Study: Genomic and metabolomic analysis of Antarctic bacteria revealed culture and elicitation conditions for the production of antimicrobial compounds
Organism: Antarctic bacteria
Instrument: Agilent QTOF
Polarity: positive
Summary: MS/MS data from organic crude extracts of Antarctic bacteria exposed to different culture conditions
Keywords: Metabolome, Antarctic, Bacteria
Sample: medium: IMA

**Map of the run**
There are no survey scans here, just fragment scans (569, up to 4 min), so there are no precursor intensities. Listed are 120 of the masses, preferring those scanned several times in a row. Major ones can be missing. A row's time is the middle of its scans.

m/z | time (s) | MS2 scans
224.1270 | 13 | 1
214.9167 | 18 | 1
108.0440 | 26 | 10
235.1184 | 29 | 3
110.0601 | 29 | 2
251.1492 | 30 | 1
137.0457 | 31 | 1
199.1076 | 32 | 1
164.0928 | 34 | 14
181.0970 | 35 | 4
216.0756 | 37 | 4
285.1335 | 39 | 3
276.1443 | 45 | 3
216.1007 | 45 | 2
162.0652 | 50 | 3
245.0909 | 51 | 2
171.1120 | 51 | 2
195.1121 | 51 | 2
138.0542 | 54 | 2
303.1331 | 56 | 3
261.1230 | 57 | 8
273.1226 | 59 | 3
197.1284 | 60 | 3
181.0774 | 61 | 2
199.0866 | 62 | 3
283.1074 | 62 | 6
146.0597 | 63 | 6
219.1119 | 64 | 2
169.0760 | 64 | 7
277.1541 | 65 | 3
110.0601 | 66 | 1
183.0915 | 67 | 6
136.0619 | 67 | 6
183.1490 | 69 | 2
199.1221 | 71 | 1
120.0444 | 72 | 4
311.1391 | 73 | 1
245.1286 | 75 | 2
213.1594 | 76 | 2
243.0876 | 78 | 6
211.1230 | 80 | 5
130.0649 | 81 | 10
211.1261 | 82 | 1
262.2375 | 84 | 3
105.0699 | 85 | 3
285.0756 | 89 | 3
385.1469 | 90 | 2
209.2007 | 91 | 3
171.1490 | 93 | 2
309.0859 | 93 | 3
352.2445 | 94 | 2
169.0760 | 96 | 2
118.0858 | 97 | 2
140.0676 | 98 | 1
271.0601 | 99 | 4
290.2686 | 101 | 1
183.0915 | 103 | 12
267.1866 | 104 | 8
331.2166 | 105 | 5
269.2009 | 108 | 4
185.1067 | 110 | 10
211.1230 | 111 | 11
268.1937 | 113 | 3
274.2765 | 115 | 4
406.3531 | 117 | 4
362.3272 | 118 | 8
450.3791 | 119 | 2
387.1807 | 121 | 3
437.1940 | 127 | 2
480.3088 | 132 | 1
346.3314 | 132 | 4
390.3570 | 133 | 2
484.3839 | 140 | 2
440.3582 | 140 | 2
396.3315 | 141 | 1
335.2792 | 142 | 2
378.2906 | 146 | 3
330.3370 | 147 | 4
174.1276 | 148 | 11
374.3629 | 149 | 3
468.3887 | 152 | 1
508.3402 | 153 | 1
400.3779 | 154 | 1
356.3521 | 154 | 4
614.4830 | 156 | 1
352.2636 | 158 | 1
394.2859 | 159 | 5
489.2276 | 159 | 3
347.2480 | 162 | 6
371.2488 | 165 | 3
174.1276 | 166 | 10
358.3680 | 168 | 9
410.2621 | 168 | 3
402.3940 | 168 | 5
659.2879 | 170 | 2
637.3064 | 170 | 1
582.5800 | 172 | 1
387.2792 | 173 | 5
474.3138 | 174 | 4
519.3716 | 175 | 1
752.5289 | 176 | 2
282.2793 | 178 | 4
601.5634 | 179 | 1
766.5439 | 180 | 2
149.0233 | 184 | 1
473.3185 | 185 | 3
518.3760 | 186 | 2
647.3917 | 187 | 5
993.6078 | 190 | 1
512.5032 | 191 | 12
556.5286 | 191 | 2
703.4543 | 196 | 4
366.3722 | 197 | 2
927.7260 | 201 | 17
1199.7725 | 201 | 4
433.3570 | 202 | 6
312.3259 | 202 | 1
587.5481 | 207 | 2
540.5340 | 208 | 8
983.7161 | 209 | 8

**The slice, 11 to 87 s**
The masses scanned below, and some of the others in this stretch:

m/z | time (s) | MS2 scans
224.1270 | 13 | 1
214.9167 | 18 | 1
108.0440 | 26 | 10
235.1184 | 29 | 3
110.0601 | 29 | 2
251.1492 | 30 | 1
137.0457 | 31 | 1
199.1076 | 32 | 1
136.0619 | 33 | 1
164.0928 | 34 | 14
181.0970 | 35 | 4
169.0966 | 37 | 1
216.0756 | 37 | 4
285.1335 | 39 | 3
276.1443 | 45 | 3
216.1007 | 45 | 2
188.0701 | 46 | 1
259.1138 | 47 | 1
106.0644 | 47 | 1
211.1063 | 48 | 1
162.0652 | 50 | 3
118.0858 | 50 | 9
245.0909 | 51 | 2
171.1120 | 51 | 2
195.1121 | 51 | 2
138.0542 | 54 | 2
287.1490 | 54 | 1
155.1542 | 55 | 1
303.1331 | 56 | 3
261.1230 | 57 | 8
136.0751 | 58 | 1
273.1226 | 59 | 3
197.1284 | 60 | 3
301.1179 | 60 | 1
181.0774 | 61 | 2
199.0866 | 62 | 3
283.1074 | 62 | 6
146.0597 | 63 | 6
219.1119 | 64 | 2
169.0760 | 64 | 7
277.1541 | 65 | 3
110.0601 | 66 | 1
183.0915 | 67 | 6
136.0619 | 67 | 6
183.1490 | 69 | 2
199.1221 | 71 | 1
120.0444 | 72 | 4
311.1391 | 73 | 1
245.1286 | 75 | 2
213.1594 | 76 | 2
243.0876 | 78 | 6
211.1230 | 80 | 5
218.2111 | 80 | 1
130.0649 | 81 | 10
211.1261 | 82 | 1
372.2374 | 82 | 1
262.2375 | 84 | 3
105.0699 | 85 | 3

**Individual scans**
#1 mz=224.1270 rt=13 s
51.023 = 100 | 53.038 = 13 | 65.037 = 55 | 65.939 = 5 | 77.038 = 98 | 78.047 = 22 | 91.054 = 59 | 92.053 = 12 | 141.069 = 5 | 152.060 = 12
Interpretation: The ion is C12H18NO3+. This scan alone may not settle the call.
Peaks:
51.023 C4H3+ (C8H15NO3 lost)
53.038 C4H5+ (C8H13NO3 lost)
65.037 C5H5+ (C7H13NO3 lost)
77.038 C6H5+ (C6H13NO3 lost)
91.054 C7H7+ (C5H11NO3 lost)
141.069 C11H9+

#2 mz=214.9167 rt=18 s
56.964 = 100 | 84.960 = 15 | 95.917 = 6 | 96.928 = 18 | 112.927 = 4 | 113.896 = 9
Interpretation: Likely inorganic or metal-containing ion.

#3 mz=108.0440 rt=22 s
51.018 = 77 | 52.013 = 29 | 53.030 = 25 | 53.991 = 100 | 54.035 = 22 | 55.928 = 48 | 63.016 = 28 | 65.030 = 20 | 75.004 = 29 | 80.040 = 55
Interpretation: The ion is C6H6NO+. This scan alone may not settle the call. Much of the strong signal is not assigned to this ion.

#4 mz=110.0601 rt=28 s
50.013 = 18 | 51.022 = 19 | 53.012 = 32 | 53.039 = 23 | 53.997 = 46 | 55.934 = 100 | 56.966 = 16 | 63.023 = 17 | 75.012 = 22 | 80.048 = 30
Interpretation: Ion C6H8NO+, likely [M+H]+ of C6H7NO; structure open.

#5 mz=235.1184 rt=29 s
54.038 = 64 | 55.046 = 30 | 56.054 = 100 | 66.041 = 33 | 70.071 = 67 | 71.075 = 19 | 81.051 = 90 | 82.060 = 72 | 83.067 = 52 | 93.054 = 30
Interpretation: The ion is C11H15N4O2+. This scan alone may not settle the call. Much of the strong signal is not assigned to this ion.

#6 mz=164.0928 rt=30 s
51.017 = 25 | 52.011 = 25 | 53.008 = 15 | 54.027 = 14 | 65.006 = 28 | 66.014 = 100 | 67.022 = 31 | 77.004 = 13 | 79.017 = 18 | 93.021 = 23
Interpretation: The ion is C7H10N5+. This scan alone may not settle the call. Much of the strong signal is not assigned to this ion.

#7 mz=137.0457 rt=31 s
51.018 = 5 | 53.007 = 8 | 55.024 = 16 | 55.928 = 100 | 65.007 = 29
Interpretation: The ion is C5H5N4O+. This scan alone may not settle the call. Much of the strong signal is not assigned to this ion.

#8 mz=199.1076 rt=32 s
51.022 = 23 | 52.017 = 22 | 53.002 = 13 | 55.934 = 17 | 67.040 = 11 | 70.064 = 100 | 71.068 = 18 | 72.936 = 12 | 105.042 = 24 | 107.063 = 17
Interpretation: Tentative composition C9H15N2O3+.
Peaks:
51.022 C4H3+ (C5H12N2O3 lost)
52.017 C3H2N+ (C6H13NO3 lost)
53.002 C3HO+ (C6H14N2O2 lost)
70.064 C4H8N+ (C5H7NO3 lost)

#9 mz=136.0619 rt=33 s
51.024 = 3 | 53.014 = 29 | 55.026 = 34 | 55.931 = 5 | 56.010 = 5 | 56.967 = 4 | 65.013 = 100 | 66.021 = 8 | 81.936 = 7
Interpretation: The ion is C5H6N5+.
Peaks:
53.014 C2HN2+ (C3H5N3 lost)
65.013 C3HN2+ (C2H5N3 lost)

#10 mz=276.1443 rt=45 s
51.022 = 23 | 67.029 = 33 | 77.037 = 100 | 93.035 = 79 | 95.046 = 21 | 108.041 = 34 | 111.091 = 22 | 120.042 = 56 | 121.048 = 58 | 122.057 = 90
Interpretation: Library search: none. Formula: undetermined. Low-mass fragments fit 67.029 C3H3N2+.

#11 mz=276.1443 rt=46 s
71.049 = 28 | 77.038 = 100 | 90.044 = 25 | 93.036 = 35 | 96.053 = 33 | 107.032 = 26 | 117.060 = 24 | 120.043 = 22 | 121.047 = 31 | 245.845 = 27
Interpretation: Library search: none. Formula: undetermined. Low-mass fragments fit 107.032 C3H7O4+.

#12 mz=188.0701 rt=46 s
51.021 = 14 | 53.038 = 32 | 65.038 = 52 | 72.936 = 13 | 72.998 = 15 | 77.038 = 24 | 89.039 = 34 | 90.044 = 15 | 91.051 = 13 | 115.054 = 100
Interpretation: The ion is C11H10NO2+.
Peaks:
53.038 C4H5+ (C7H5NO2 lost)
65.038 C5H5+ (C6H5NO2 lost)
77.038 C6H5+ (C5H5NO2 lost)
89.039 C7H5+ (C4H5NO2 lost)
115.054 C9H7+ (C2H3NO2 lost)

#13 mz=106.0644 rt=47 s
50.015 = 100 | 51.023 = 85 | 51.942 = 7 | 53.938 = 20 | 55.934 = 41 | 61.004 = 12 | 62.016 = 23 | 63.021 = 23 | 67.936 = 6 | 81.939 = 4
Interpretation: Tentative composition C7H8N+.
Peaks:
51.023 C4H3+ (C3H5N lost)
63.021 C5H3+ (C2H5N lost)

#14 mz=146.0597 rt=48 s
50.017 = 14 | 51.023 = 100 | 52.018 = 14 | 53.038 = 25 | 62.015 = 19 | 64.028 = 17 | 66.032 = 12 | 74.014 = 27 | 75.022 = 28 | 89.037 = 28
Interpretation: The ion is C9H8NO+.
Peaks:
51.023 C4H3+ (C5H5NO lost)
52.018 C3H2N+ (C6H6O lost)
53.038 C4H5+ (C5H3NO lost)
89.037 C7H5+ (C2H3NO lost)

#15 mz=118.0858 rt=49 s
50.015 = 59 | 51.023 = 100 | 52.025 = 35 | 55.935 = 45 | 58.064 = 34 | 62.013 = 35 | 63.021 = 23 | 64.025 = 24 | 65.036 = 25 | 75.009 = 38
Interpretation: The ion is C5H12NO2+. This scan alone may not settle the call. Much of the strong signal is not assigned to this ion.

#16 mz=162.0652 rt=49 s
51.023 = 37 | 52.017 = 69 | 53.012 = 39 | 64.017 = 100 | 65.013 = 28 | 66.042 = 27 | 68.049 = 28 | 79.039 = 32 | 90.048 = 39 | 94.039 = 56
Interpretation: Tentative composition C8H8N3O+.
Peaks:
51.023 C4H3+ (C4H5N3O lost)
52.017 C3H2N+ (C5H6N2O lost)
53.012 C2HN2+ (C6H7NO lost)
64.017 C4H2N+ (C4H6N2O lost)
65.013 C3HN2+ (C5H7NO lost)
68.049 C4H6N+ (C4H2N2O lost)
94.039 C4H4N3+ (C4H4O lost)
Candidates for C8H7N3O [M+H]+, with the chance of each:
5-ethenoxy-2H-benzotriazole, C=COc1ccc2n[nH]nc2c1 (0.10)
4-(1,2,4-triazol-1-yl)phenol, Oc1ccc(-n2cncn2)cc1 (0.06)
1-Acetyl-1H-benzotriazole, CC(=O)n1nnc2ccccc21 (0.04)
something else (0.80)

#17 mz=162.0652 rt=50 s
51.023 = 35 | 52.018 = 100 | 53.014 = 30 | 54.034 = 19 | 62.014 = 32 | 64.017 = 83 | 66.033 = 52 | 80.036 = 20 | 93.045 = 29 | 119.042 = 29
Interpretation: Tentative composition C8H8N3O+.
Peaks:
51.023 C4H3+ (C4H5N3O lost)
52.018 C3H2N+ (C5H6N2O lost)
53.014 C2HN2+ (C6H7NO lost)
54.034 C3H4N+ (C5H4N2O lost)
64.017 C4H2N+ (C4H6N2O lost)
66.033 C4H4N+ (C4H4N2O lost)
93.045 C5H5N2+ (C3H3NO lost)

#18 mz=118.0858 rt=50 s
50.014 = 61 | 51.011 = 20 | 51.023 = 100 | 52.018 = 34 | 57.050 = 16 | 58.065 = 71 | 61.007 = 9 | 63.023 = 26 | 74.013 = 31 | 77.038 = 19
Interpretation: Tentative composition C5H12NO2+.
Peaks:
51.023 C4H3+
52.018 C3H2N+
58.065 C3H8N+ (C2H4O2 lost)

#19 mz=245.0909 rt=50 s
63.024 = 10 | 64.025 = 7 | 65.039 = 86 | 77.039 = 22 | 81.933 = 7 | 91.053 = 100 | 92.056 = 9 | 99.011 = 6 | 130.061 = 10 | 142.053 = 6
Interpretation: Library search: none. Tentative formulas, best first: C13H13N2O3+, score 0.80. Top candidate: [M+H]+ of C13H12N2O3. Assuming C13H13N2O3+: fragments: 91.053 C7H7+, 77.039 C6H5+, 65.039 C5H5+.

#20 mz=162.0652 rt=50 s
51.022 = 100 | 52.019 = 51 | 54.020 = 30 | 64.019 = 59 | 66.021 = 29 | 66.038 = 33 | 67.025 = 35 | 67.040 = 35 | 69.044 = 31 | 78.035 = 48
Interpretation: Ion C8H8N3O+, likely [M+H]+ of C8H7N3O; structure open. This scan alone may not settle the call.
Peaks:
51.022 C4H3+ (C4H5N3O lost)
52.019 C3H2N+ (C5H6N2O lost)
64.019 C4H2N+ (C4H6N2O lost)
69.044 C3H5N2+ (C5H3NO lost)

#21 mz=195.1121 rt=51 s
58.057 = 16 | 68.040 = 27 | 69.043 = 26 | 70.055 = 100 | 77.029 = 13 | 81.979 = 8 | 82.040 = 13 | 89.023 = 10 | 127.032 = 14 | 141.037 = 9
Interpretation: The ion is C10H15N2O2+. This scan alone may not settle the call. Much of the strong signal is not assigned to this ion.

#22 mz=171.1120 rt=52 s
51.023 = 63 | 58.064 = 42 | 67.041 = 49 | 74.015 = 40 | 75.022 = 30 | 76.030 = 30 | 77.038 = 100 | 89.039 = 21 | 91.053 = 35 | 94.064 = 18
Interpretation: Ion C8H15N2O2+, likely [M+H]+ of C8H14N2O2; structure open.
Peaks:
51.023 C4H3+ (C4H12N2O2 lost)
58.064 C3H8N+ (C5H7NO2 lost)
77.038 C6H5+
89.039 C7H5+
91.053 C7H7+
94.064 C6H8N+ (C2H7NO2 lost)

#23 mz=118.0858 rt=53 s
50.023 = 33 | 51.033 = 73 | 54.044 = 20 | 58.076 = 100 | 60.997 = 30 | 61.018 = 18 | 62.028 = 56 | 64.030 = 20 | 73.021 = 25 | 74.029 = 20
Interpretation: The ion is C5H12NO2+. Much of the strong signal is not assigned to this ion.

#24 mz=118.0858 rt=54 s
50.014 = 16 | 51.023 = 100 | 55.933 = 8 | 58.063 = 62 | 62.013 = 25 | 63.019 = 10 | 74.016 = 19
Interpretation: Tentative composition C5H12NO2+. Likely class: Carboxylic acids and derivatives.
Peaks:
51.023 C4H3+
58.063 C3H8N+ (C2H4O2 lost)

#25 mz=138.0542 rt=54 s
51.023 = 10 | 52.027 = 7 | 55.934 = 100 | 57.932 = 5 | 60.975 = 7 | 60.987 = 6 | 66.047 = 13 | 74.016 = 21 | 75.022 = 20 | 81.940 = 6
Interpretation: The ion is C7H8NO2+. This scan alone may not settle the call. Much of the strong signal is not assigned to this ion.

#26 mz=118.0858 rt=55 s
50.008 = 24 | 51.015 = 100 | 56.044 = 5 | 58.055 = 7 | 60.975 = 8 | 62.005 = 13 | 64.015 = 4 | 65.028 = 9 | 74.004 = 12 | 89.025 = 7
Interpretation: The ion is C5H12NO2+. This scan alone may not settle the call. Much of the strong signal is not assigned to this ion.

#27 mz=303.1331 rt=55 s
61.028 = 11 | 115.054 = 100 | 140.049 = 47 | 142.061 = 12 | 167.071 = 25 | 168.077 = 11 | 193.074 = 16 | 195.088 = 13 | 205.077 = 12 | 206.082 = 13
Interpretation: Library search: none. Tentative formulas, best first: C16H19N2O4+, score 0.67. Top candidate: [M+H]+ of C16H18N2O4. Assuming C16H19N2O4+: fragment formulas: 206.082 C11H12NO3+, 205.077 C14H9N2+, 193.074 C13H9N2+, 167.071 C9H11O3+, 140.049 C10H6N+, 115.054 C9H7+, 61.028 C2H5O2+.

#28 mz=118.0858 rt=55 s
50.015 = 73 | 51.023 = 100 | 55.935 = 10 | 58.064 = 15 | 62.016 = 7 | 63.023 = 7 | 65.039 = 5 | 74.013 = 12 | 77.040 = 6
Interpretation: Tentative composition C5H12NO2+.
Peaks:
51.023 C4H3+
58.064 C3H8N+ (C2H4O2 lost)
65.039 C5H5+ (2 H2O + NH3 lost)

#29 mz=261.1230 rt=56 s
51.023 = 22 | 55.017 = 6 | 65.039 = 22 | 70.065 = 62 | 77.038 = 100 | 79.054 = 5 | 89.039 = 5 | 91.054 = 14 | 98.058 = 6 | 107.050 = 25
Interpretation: [M+H]+ of C14H16N2O3: cyclo(tyrosyl-prolyl), O=C1NC(Cc2ccc(O)cc2)C(=O)N2CCCC12, or an isomer much like it. Likely class: Carboxylic acids and derivatives.
Peaks:
51.023 C4H3+
55.017 C3H3O+
65.039 C5H5+ (C9H12N2O3 lost)
70.065 C4H8N+ (C10H9NO3 lost)
77.038 C6H5+ (C8H12N2O3 lost)
79.054 C6H7+ (C8H10N2O3 lost)
89.039 C7H5+ (C7H12N2O3 lost)
91.054 C7H7+ (C7H10N2O3 lost)
107.050 C7H7O+ (C7H10N2O2 lost)

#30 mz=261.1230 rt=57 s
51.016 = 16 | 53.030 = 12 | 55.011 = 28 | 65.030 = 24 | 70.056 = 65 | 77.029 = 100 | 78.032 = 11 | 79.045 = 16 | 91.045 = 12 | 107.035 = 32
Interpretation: The ion is C14H17N2O3+. This scan alone may not settle the call. Much of the strong signal is not assigned to this ion.

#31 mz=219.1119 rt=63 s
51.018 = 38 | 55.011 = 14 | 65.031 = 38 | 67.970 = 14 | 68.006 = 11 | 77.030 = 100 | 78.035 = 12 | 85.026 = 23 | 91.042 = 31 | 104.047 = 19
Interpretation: Tentative composition C10H16N2NaO2+. Another ion of the same compound would help confirm this. Much of the strong signal is not assigned to this ion.

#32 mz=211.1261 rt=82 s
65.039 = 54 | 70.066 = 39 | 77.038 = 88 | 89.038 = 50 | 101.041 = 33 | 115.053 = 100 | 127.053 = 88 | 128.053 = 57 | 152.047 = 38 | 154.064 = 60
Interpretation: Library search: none. Formula: undetermined. Low-mass fragments fit 70.066 C4H8N+, 65.039 C5H5+.

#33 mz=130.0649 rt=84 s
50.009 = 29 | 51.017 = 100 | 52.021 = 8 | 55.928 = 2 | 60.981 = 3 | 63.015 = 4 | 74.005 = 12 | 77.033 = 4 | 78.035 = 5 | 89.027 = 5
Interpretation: Tentative composition C9H8N+. Much of the strong signal is not assigned to this ion.

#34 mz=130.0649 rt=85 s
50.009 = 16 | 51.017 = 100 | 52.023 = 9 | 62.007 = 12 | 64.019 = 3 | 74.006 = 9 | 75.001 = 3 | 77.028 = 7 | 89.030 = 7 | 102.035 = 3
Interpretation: Tentative composition C9H8N+. Much of the strong signal is not assigned to this ion.

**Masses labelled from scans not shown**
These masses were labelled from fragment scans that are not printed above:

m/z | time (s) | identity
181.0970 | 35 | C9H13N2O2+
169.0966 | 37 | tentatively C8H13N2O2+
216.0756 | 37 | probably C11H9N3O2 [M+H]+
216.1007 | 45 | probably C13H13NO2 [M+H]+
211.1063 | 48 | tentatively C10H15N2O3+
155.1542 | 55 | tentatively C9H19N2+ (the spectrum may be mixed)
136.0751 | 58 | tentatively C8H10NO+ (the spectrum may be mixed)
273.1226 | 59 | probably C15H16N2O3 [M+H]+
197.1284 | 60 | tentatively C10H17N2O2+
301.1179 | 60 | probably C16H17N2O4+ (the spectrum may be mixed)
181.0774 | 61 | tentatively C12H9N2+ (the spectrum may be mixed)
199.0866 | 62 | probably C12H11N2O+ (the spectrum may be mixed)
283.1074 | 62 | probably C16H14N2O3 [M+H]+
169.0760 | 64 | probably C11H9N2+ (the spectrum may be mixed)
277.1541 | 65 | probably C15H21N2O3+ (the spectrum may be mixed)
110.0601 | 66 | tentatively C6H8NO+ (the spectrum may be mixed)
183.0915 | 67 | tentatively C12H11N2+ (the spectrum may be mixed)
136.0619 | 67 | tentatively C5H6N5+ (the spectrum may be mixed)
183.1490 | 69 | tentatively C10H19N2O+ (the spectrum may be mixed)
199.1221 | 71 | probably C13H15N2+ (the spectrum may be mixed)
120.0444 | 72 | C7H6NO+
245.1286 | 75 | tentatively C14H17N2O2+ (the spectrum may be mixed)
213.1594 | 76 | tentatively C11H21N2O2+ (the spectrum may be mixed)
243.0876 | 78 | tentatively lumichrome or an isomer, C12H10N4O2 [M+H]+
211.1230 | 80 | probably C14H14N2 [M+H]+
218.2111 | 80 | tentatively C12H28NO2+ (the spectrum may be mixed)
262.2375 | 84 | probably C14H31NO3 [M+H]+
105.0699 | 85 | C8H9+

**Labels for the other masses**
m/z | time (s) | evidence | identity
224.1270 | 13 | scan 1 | probably C12H18NO3+
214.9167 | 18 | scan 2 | probably an inorganic or metal-containing ion
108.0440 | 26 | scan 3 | probably C6H6NO+ (the spectrum may be mixed)
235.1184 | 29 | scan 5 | probably C11H15N4O2+ (the spectrum may be mixed)
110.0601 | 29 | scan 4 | probably C6H7NO [M+H]+
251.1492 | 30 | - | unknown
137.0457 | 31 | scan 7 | probably C5H5N4O+ (the spectrum may be mixed)
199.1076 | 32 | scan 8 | tentatively C9H15N2O3+
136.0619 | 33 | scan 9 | C5H6N5+
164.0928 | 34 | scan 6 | probably C7H10N5+ (the spectrum may be mixed)
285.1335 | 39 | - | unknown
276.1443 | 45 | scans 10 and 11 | unknown
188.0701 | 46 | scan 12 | C11H10NO2+
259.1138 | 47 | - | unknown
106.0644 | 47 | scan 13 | tentatively C7H8N+
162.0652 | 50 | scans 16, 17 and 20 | probably C8H7N3O [M+H]+
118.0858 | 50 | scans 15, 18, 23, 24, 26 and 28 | probably C5H12NO2+ (the spectrum may be mixed)
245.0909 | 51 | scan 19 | unknown
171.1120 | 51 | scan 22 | probably C8H14N2O2 [M+H]+
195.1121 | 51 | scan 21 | probably C10H15N2O2+ (the spectrum may be mixed)
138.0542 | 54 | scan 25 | probably C7H8NO2+ (the spectrum may be mixed)
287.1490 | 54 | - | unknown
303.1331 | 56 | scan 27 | unknown
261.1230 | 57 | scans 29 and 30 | cyclo(tyrosyl-prolyl) or an isomer, C14H16N2O3 [M+H]+
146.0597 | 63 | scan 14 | C9H8NO+
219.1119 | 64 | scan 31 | tentatively C10H16N2NaO2+ (the spectrum may be mixed)
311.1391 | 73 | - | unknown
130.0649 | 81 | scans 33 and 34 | tentatively C9H8N+ (the spectrum may be mixed)
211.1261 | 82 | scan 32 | unknown
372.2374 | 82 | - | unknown